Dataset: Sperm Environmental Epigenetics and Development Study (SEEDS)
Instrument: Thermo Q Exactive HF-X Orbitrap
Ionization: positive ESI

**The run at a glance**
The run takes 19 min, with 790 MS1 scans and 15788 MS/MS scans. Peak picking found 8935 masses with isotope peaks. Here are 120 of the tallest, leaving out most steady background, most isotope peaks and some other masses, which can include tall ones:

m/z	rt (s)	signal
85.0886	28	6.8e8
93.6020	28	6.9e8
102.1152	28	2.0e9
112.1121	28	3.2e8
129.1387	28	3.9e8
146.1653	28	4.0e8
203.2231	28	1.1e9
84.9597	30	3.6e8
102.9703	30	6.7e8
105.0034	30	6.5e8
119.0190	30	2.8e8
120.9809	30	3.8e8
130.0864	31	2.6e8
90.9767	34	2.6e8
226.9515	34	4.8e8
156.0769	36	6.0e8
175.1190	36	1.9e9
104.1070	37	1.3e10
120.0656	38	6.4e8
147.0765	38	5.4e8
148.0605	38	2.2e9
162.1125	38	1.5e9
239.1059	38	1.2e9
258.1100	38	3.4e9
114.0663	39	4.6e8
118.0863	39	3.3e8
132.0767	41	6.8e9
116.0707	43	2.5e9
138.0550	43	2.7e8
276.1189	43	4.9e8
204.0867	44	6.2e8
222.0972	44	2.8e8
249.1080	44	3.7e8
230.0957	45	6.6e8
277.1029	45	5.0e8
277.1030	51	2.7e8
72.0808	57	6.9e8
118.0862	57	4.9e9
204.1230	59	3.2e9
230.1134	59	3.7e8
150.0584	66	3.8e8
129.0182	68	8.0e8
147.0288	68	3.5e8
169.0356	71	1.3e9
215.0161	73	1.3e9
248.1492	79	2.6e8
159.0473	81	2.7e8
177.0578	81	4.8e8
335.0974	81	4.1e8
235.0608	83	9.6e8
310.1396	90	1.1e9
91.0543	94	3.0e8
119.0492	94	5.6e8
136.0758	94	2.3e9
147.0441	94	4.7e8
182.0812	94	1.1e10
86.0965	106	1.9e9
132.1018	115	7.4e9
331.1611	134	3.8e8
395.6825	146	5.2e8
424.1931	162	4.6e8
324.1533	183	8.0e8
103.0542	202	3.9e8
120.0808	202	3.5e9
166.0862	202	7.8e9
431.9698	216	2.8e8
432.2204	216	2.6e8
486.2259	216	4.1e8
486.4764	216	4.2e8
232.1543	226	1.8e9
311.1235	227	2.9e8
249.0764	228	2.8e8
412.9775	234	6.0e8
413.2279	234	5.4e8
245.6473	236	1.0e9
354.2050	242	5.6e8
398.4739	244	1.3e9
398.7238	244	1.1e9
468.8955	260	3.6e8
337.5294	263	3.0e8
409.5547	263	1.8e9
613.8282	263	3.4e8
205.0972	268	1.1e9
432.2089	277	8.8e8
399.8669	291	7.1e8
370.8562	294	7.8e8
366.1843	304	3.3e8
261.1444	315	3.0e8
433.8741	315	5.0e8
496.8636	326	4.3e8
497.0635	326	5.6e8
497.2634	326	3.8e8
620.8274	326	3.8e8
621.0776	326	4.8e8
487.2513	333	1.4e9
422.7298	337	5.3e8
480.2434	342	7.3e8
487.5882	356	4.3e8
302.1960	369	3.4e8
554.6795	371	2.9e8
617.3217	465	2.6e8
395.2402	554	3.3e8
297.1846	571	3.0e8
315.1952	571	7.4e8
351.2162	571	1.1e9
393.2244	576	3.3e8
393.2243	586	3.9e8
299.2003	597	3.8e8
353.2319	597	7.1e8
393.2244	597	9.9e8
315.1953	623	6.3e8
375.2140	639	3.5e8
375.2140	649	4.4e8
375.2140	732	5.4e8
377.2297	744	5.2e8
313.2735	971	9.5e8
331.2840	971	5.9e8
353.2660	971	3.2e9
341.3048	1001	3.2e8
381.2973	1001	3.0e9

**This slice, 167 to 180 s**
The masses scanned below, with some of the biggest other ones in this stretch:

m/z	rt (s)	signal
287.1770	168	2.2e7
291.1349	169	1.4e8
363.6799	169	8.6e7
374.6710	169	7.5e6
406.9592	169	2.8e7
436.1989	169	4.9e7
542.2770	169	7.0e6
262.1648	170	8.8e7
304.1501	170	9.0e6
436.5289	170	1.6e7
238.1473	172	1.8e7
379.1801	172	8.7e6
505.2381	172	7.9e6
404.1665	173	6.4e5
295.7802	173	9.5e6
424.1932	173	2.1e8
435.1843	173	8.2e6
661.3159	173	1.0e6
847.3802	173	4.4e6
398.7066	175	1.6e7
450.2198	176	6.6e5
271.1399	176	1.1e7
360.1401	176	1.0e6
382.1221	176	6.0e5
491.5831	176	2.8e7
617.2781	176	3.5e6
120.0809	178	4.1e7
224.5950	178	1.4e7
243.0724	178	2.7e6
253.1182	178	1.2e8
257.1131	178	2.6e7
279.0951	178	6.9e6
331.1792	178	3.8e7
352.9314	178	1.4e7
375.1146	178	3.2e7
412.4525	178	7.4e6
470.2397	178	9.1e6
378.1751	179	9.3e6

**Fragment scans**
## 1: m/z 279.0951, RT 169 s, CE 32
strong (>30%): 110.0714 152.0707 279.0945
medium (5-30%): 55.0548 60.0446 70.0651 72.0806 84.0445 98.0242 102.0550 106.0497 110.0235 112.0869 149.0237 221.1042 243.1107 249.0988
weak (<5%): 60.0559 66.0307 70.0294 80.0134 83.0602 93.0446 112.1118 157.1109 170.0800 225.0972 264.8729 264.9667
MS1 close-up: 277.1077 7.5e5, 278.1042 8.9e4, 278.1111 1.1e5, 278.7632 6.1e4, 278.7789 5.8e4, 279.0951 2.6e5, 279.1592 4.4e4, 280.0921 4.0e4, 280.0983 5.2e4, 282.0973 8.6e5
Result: Ion formula C11H16N2NaO5+; adduct and structure open. This scan alone may not settle the call. Estimated probability 0.91.
Structure candidates for C11H16N2O5 [M+Na]+, most likely first: 33% 1-(beta-Ribofuranosyl)-1,4-dihydronicotinamide, NC(=O)C1=CN(C2OC(CO)C(O)C2O)C=CC1; 9% O=C(NC1OC(CO)C(O)C1O)C1C=CC=NC1; 6% C=C1NC(=O)C(C)=CN1C1OC(CO)C(O)C1O; 52% none of these
Annotated peaks: m/z 279.0945 C11H16N2NaO5+ (precursor); m/z 152.0707 C8H10NO2+; m/z 149.0237 C8H5O3+; m/z 112.1118 C7H14N+; m/z 110.0235 C5H4NO2+; m/z 106.0497 C3H8NO3+; m/z 102.0550 C4H8NO2+; m/z 98.0242 C4H4NO2+; m/z 84.0445 C4H6NO+; m/z 83.0602 C4H7N2+; m/z 80.0134 C4H2NO+; m/z 72.0806 C4H10N+; m/z 70.0651 C4H8N+; m/z 70.0294 C3H4NO+; m/z 60.0446 C2H6NO+; m/z 55.0548 C4H7+

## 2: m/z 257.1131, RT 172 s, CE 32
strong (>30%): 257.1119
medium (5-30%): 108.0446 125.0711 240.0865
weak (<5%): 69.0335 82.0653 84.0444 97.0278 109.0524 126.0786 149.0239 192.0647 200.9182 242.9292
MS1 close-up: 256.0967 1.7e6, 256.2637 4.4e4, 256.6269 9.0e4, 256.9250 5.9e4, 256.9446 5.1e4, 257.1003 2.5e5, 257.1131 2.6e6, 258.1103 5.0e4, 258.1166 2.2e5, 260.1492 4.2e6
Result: Ion formula C11H17N2O5+; adduct and structure open. Estimated probability 1.00.
Annotated peaks: m/z 257.1119 C11H17N2O5+ (precursor); m/z 240.0865 C11H14NO5+ (NH3 lost); m/z 149.0239 C8H5O3+; m/z 125.0711 C6H9N2O+; m/z 108.0446 C6H6NO+; m/z 97.0278 C5H5O2+; m/z 82.0653 C5H8N+

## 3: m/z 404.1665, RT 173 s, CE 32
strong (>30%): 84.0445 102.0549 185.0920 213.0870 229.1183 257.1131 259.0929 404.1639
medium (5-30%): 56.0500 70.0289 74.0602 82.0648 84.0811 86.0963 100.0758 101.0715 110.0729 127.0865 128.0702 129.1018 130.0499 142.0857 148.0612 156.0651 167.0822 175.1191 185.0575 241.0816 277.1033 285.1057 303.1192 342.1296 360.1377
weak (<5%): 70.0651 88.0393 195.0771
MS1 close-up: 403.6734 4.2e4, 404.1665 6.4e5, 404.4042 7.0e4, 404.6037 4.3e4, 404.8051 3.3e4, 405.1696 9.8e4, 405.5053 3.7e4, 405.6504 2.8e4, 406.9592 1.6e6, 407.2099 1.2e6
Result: C16H26N3O9+; most likely C16H25N3O9 as [M+H]+. No structure assigned. Estimated probability 0.77.
Annotated peaks: m/z 404.1639 C16H26N3O9+ (precursor); m/z 342.1296 C14H20N3O7+ (C2H6O2 lost); m/z 303.1192 C12H19N2O7+; m/z 277.1033 C10H17N2O7+; m/z 259.0929 C10H15N2O6+; m/z 257.1131 C11H17N2O5+; m/z 241.0816 C10H13N2O5+; m/z 229.1183 C10H17N2O4+; m/z 213.0870 C9H13N2O4+; m/z 195.0771 C9H11N2O3+; m/z 185.0920 C8H13N2O3+; m/z 167.0822 C8H11N2O2+; m/z 156.0651 C7H10NO3+; m/z 148.0612 C5H10NO4+; m/z 142.0857 C7H12NO2+; m/z 130.0499 C5H8NO3+; m/z 129.1018 C6H13N2O+; m/z 128.0702 C6H10NO2+; m/z 127.0865 C6H11N2O+; m/z 102.0549 C4H8NO2+; m/z 101.0715 C4H9N2O+; m/z 100.0758 C5H10NO+; m/z 88.0393 C3H6NO2+; m/z 86.0963 C5H12N+; m/z 84.0811 C5H10N+; m/z 84.0445 C4H6NO+; m/z 82.0648 C5H8N+; m/z 74.0602 C3H8NO+; m/z 70.0651 C4H8N+; m/z 70.0289 C3H4NO+; m/z 56.0500 C3H6N+

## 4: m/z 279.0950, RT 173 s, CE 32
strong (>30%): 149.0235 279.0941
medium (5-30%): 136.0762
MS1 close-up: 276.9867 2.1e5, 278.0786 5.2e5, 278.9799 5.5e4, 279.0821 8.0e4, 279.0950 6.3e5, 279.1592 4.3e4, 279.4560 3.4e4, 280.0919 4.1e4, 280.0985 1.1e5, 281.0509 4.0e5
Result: C11H16N2NaO5+; most likely C11H16N2O5 as [M+Na]+. No structure assigned. This scan alone may not settle the call. Estimated probability 0.92.
Structure candidates for C11H16N2O5 [M+Na]+, most likely first: 31% 1-(beta-Ribofuranosyl)-1,4-dihydronicotinamide, NC(=O)C1=CN(C2OC(CO)C(O)C2O)C=CC1; 14% O=C(NC1OC(CO)C(O)C1O)C1C=NC=CC1; 10% NC(=O)C1(C2OC(CO)C(O)C2O)C=CC=CN1; 45% none of these
Annotated peaks: m/z 279.0941 C11H16N2NaO5+ (precursor); m/z 149.0235 C8H5O3+; m/z 136.0762 C8H10NO+

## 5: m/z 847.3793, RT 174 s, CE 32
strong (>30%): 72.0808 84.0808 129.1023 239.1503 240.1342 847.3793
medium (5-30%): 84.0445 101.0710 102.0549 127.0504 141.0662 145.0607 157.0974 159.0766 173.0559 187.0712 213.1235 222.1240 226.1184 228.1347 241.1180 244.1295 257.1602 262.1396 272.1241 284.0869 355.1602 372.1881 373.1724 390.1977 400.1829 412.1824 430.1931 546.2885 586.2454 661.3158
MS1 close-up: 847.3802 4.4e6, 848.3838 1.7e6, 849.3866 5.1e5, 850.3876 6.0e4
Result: C33H55N10O16+; most likely C33H54N10O16 as [M+H]+. No structure assigned. Estimated probability 0.85. Class: Carboxylic acids and derivatives.
Annotated peaks: m/z 847.3793 C33H55N10O16+ (precursor); m/z 272.1241 C11H18N3O5+; m/z 262.1396 C10H20N3O5+; m/z 257.1602 C11H21N4O3+; m/z 244.1295 C10H18N3O4+; m/z 241.1180 C11H17N2O4+; m/z 240.1342 C11H18N3O3+; m/z 239.1503 C11H19N4O2+; m/z 228.1347 C10H18N3O3+; m/z 226.1184 C10H16N3O3+; m/z 222.1240 C11H16N3O2+; m/z 213.1235 C10H17N2O3+; m/z 187.0712 C7H11N2O4+; m/z 173.0559 C6H9N2O4+; m/z 159.0766 C6H11N2O3+; m/z 157.0974 C7H13N2O2+; m/z 145.0607 C5H9N2O3+; m/z 141.0662 C6H9N2O2+; m/z 129.1023 C6H13N2O+; m/z 127.0504 C5H7N2O2+; m/z 102.0549 C4H8NO2+; m/z 101.0710 C4H9N2O+; m/z 84.0808 C5H10N+; m/z 84.0445 C4H6NO+; m/z 72.0808 C4H10N+

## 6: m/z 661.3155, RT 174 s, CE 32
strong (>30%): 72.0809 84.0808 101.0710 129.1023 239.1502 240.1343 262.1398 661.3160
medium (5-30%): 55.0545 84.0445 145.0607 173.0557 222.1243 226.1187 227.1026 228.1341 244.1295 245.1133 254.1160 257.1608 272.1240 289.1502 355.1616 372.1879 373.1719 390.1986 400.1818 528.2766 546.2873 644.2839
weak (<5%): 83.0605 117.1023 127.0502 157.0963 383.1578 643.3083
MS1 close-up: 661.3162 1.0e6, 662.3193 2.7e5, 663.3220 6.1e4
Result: Elutes with scan 5, which has this ion among its fragments, so it may be a piece formed before the scan. From this scan alone: C26H45N8O12+; most likely C26H44N8O12 as [M+H]+. No structure assigned. Estimated probability 0.98. Class: Carboxylic acids and derivatives.
Structure candidates for C26H44N8O12 [M+H]+, most likely first: 11% CC(C)C(NC(=O)CNC(=O)C(N)CC(=O)O)C(=O)NC(CCC(N)=O)C(=O)NC(CCCCN)C(=O)NC(CC(=O)O)C(=O)O (in silico); 89% none of these
Annotated peaks: m/z 661.3160 C26H45N8O12+ (precursor); m/z 546.2873 C22H40N7O9+; m/z 289.1502 C11H21N4O5+; m/z 272.1240 C11H18N3O5+; m/z 262.1398 C10H20N3O5+; m/z 257.1608 C11H21N4O3+; m/z 254.1160 C12H12N7+; m/z 245.1133 C10H17N2O5+; m/z 244.1295 C10H18N3O4+; m/z 240.1343 C11H18N3O3+; m/z 239.1502 C11H19N4O2+; m/z 228.1341 C10H18N3O3+; m/z 227.1026 C10H15N2O4+; m/z 226.1187 C10H16N3O3+; m/z 222.1243 C11H16N3O2+; m/z 173.0557 C6H9N2O4+; m/z 145.0607 C5H9N2O3+; m/z 129.1023 C6H13N2O+; m/z 127.0502 C5H7N2O2+; m/z 117.1023 C5H13N2O+; m/z 101.0710 C4H9N2O+; m/z 84.0808 C5H10N+; m/z 84.0445 C4H6NO+; m/z 83.0605 C4H7N2+; m/z 72.0809 C4H10N+; m/z 55.0545 C4H7+

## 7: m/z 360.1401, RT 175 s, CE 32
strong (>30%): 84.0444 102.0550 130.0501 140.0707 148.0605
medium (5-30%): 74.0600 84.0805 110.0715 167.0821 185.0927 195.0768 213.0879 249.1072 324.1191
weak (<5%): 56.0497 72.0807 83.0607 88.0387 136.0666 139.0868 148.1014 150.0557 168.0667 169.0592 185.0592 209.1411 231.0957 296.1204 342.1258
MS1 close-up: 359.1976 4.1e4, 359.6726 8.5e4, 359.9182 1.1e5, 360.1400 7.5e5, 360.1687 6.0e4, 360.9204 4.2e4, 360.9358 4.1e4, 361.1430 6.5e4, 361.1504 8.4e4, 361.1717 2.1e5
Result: C14H22N3O8+; most likely C14H21N3O8 as [M+H]+. No structure assigned. Estimated probability 0.97.
Structure candidates, most likely first: 16% CC(O)C(NC(=O)C1CCC(=O)N1)C(=O)NC(CCC(=O)O)C(=O)O as [M+H]+ (in silico); 6% Glu-Thr-Glu, CC(O)C(NC(=O)C(N)CCC(=O)O)C(=O)NC(CCC(=O)O)C(=O)O as [M+H-H2O]+; 78% none of these
Annotated peaks: m/z 324.1191 C14H18N3O6+ (2 H2O lost); m/z 213.0879 C9H13N2O4+; m/z 195.0768 C9H11N2O3+; m/z 185.0927 C8H13N2O3+; m/z 167.0821 C8H11N2O2+; m/z 150.0557 C8H8NO2+; m/z 148.0605 C5H10NO4+; m/z 140.0707 C7H10NO2+; m/z 130.0501 C5H8NO3+; m/z 110.0715 C5H8N3+; m/z 102.0550 C4H8NO2+; m/z 84.0805 C5H10N+; m/z 84.0444 C4H6NO+; m/z 74.0600 C3H8NO+; m/z 72.0807 C4H10N+

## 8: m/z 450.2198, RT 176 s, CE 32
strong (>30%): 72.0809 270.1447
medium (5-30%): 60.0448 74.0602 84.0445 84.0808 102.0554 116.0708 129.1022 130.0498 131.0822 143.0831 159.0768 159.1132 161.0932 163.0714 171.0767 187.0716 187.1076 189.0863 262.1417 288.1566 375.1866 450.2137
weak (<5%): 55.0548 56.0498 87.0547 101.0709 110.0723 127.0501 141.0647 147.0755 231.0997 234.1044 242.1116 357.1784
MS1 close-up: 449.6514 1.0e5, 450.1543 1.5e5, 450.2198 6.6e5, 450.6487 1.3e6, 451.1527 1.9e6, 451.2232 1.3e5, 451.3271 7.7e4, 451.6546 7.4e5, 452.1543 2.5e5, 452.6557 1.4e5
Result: C17H32N5O9+; most likely C17H31N5O9 as [M+H]+. No structure assigned. Estimated probability 0.99. Class: Polypeptides.
Annotated peaks: m/z 375.1866 C15H27N4O7+ (C2H5NO2 lost); m/z 357.1784 C15H25N4O6+ (C2H7NO3 lost); m/z 270.1447 C12H20N3O4+; m/z 189.0863 C7H13N2O4+; m/z 187.1076 C8H15N2O3+; m/z 187.0716 C7H11N2O4+; m/z 171.0767 C7H11N2O3+; m/z 163.0714 C5H11N2O4+; m/z 161.0932 C6H13N2O3+; m/z 159.1132 C7H15N2O2+; m/z 159.0768 C6H11N2O3+; m/z 131.0822 C5H11N2O2+; m/z 130.0498 C5H8NO3+; m/z 129.1022 C6H13N2O+; m/z 116.0708 C5H10NO2+; m/z 102.0554 C4H8NO2+; m/z 101.0709 C4H9N2O+; m/z 87.0547 C3H7N2O+; m/z 84.0808 C5H10N+; m/z 84.0445 C4H6NO+; m/z 74.0602 C3H8NO+; m/z 72.0809 C4H10N+; m/z 60.0448 C2H6NO+; m/z 55.0548 C4H7+

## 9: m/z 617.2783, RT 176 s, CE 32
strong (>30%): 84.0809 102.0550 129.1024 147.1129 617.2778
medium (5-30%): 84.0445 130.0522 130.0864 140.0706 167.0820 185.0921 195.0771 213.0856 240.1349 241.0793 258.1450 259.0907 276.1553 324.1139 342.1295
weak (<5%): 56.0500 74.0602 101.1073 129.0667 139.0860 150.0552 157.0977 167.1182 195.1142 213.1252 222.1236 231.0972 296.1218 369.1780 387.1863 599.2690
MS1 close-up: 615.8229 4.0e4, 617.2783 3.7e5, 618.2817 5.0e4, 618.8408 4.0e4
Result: C25H41N6O12+; most likely C25H40N6O12 as [M+H]+. No structure assigned. Estimated probability 0.92.
Structure candidates for C25H40N6O12 [M+H]+, most likely first: 21% CC(O)C(NC(=O)C1CCC(=O)N1)C(=O)NC(CCC(=O)O)C(=O)NC(CCC(=O)O)C(=O)NC(CCCCN)C(=O)O (in silico); 79% none of these
Annotated peaks: m/z 617.2778 C25H41N6O12+ (precursor); m/z 599.2690 C25H39N6O11+ (H2O lost); m/z 342.1295 C14H20N3O7+; m/z 324.1139 C21H14N3O+; m/z 276.1553 C11H22N3O5+; m/z 258.1450 C11H20N3O4+; m/z 240.1349 C11H18N3O3+; m/z 222.1236 C11H16N3O2+; m/z 213.0856 C7H11N5O3+•; m/z 195.0771 C9H11N2O3+; m/z 185.0921 C8H13N2O3+; m/z 167.1182 C9H15N2O+; m/z 167.0820 C8H11N2O2+; m/z 147.1129 C6H15N2O2+; m/z 140.0706 C7H10NO2+; m/z 130.0864 C6H12NO2+; m/z 129.1024 C6H13N2O+; m/z 102.0550 C4H8NO2+; m/z 84.0809 C5H10N+; m/z 84.0445 C4H6NO+; m/z 74.0602 C3H8NO+

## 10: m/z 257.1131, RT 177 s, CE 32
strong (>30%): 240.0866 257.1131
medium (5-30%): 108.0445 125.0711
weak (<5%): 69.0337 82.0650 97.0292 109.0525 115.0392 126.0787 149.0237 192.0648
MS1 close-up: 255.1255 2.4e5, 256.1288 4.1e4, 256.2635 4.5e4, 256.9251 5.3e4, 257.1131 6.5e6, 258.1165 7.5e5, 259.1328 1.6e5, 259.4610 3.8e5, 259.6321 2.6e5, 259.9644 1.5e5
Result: Appears at about the same time as scan 4, and together they fit one molecule, C11H16N2O5, as [M+Na]+ there and [M+H]+ here. That would make the ion C11H17N2O5+.
Annotated peaks: m/z 257.1131 C11H17N2O5+ (precursor); m/z 240.0866 C11H14NO5+ (NH3 lost); m/z 149.0237 C8H5O3+; m/z 125.0711 C6H9N2O+; m/z 108.0445 C6H6NO+; m/z 97.0292 C5H5O2+; m/z 82.0650 C5H8N+

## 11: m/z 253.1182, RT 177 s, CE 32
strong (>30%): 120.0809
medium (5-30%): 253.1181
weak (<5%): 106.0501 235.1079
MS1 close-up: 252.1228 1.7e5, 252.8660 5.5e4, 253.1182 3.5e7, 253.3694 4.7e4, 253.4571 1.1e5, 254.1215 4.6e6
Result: [M+H]+ of C12H16N2O4; probably H-Phe-Ser-OH, NC(Cc1ccccc1)C(=O)NC(CO)C(=O)O or a near isomer. Estimated probability 0.79. Class: Carboxylic acids and derivatives.
Annotated peaks: m/z 253.1181 C12H17N2O4+ (precursor); m/z 120.0809 C8H10N+

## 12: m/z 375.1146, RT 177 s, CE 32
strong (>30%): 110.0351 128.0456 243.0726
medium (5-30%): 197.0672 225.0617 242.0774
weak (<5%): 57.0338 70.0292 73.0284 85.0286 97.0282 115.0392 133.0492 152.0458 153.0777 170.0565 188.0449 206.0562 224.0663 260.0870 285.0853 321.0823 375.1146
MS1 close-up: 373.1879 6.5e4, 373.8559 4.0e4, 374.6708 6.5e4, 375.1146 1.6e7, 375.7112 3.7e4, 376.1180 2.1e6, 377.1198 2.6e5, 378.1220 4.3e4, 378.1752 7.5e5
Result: Likely Nc1c(C(=O)NC(CC(=O)O)C(=O)O)ncn1C1OC(CO)C(O)C1O (C13H18N4O9, [M+H]+). Estimated probability 0.74. Class: Purine nucleosides.
Structure candidates for C13H18N4O9 [M+H]+, most likely first: 74% Nc1c(C(=O)NC(CC(=O)O)C(=O)O)ncn1C1OC(CO)C(O)C1O; 26% none of these
Annotated peaks: m/z 375.1146 C13H19N4O9+ (precursor); m/z 243.0726 C8H11N4O5+ (*n1cnc(C(=O)NC(CC(=O)O)C(=O)O)c1N); m/z 242.0774 C9H12N3O5+ (*C(=O)c1ncn(C2OC(CO)C(O)C2O)c1N); m/z 225.0617 C8H9N4O4+; m/z 224.0663 C9H10N3O4+; m/z 197.0672 C7H9N4O3+; m/z 152.0458 C6H6N3O2+; m/z 128.0456 C4H6N3O2+; m/z 110.0351 C4H4N3O+

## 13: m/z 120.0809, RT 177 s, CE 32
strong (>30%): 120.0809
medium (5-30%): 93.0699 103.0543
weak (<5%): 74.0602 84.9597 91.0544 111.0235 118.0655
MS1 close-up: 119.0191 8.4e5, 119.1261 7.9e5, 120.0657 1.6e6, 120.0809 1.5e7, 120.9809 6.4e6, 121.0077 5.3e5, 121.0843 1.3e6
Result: Elutes with scan 11, which has this ion among its fragments, so it may be a piece broken off in the ion source. From this scan alone: Ion formula C8H10N+; adduct and structure open. Possibly formed in the source. Estimated probability 1.00.
Annotated peaks: m/z 120.0809 C8H10N+ (precursor); m/z 103.0543 C8H7+ (NH3 lost); m/z 93.0699 C7H9+ (HCN lost); m/z 91.0544 C7H7+ (CH3N lost)

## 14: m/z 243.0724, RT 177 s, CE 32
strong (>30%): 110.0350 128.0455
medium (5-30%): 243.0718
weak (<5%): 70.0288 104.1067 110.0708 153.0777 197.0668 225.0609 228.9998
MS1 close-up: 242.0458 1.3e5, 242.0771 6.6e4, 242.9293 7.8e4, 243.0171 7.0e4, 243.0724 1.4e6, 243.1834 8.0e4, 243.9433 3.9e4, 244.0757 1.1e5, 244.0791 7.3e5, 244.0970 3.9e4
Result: Comes out with scan 12, which has this ion among its fragments, so it may be a piece formed before the scan. Going by this scan only: Ion formula C8H11N4O5+; adduct and structure open. Estimated probability 1.00. Class: Carboxylic acids and derivatives.
Annotated peaks: m/z 243.0718 C8H11N4O5+ (precursor); m/z 197.0668 C7H9N4O3+ (CH2O2 lost); m/z 128.0455 C4H6N3O2+; m/z 110.0350 C4H4N3O+

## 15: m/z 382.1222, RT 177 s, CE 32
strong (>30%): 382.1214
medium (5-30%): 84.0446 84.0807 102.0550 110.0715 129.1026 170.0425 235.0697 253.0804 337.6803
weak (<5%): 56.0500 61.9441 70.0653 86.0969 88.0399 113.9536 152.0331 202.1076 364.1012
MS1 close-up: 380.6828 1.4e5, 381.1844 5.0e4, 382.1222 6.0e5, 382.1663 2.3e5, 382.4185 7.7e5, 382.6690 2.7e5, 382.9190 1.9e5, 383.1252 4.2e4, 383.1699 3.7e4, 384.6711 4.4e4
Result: Comes out with scan 7, and the two masses fit one molecule, C14H21N3O8, as [M+H]+ there and [M+Na]+ here. That would make the ion C14H21N3NaO8+.
Structure candidates for C14H21N3O8 [M+Na]+, most likely first: 15% CC(O)C(NC(=O)C1CCC(=O)N1)C(=O)NC(CCC(=O)O)C(=O)O (in silico); 3% CC=C(NC(=O)C(NC=O)C(C)O)C(=O)NC(CCC(=O)O)C(=O)O (in silico); 82% none of these
Annotated peaks: m/z 382.1214 C14H21N3NaO8+ (precursor); m/z 253.0804 C9H14N2NaO5+; m/z 235.0697 C9H12N2NaO4+; m/z 202.1076 C9H16NO4+; m/z 170.0425 C5H9NNaO4+; m/z 129.1026 C6H13N2O+; m/z 110.0715 C5H8N3+; m/z 102.0550 C4H8NO2+; m/z 88.0399 C3H6NO2+; m/z 86.0969 C5H12N+; m/z 84.0807 C5H10N+; m/z 84.0446 C4H6NO+; m/z 70.0653 C4H8N+; m/z 56.0500 C3H6N+

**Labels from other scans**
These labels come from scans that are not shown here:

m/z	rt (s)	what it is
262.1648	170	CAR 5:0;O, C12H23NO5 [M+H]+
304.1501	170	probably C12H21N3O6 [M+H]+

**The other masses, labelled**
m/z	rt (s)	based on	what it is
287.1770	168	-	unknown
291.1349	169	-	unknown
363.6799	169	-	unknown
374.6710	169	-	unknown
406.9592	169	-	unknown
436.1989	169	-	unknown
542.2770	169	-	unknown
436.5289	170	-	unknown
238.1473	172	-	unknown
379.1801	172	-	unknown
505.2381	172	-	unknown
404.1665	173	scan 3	probably C16H25N3O9 [M+H]+
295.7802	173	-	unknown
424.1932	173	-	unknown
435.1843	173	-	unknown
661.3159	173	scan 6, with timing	C26H45N8O12+, probably an in-source fragment of the molecule that gives 847.3802 (C33H54N10O16)
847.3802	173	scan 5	probably C33H54N10O16 [M+H]+
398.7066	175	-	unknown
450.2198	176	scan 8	probably C17H31N5O9 [M+H]+
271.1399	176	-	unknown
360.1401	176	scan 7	probably C14H21N3O8 [M+H]+
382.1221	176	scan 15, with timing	probably [M+Na]+ of the molecule that gives 360.1401 (C14H21N3O8)
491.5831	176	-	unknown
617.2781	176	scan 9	probably C25H40N6O12 [M+H]+
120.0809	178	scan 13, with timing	C8H10N+, probably an in-source fragment of the molecule that gives 253.1182 (likely H-Phe-Ser-OH or an isomer)
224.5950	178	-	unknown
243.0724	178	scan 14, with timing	C8H11N4O5+, probably an in-source fragment of the molecule that gives 375.1146 (C13H18N4O9)
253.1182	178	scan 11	likely H-Phe-Ser-OH or an isomer, C12H16N2O4 [M+H]+
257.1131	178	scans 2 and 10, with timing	probably [M+H]+ of the molecule that gives 279.0951 (C11H16N2O5)
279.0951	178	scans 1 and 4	probably C11H16N2O5 [M+Na]+
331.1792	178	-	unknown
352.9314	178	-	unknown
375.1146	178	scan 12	likely Nc1c(C(=O)NC(CC(=O)O)C(=O)O)ncn1C1OC(CO)C(O)C1O, C13H18N4O9 [M+H]+
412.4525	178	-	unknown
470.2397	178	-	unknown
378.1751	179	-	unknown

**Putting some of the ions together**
- At 173 s, 2 masses probably come from one molecule, C33H54N10O16: 847.3802 [M+H]+ and 661.3159 fragment.
- At 176 s, 2 masses probably come from one molecule, C14H21N3O8: 360.1401 [M+H]+ and 382.1221 [M+Na]+.
- At 178 s, 2 masses probably come from one molecule, likely H-Phe-Ser-OH or an isomer (C12H16N2O4): 253.1182 [M+H]+ and 120.0809 fragment.
- At 178 s, 2 masses probably come from one molecule, likely Nc1c(C(=O)NC(CC(=O)O)C(=O)O)ncn1C1OC(CO)C(O)C1O (C13H18N4O9): 375.1146 [M+H]+ and 243.0724 fragment.
- At 178 s, 2 masses probably come from one molecule, C11H16N2O5: 279.0951 [M+Na]+ and 257.1131 [M+H]+.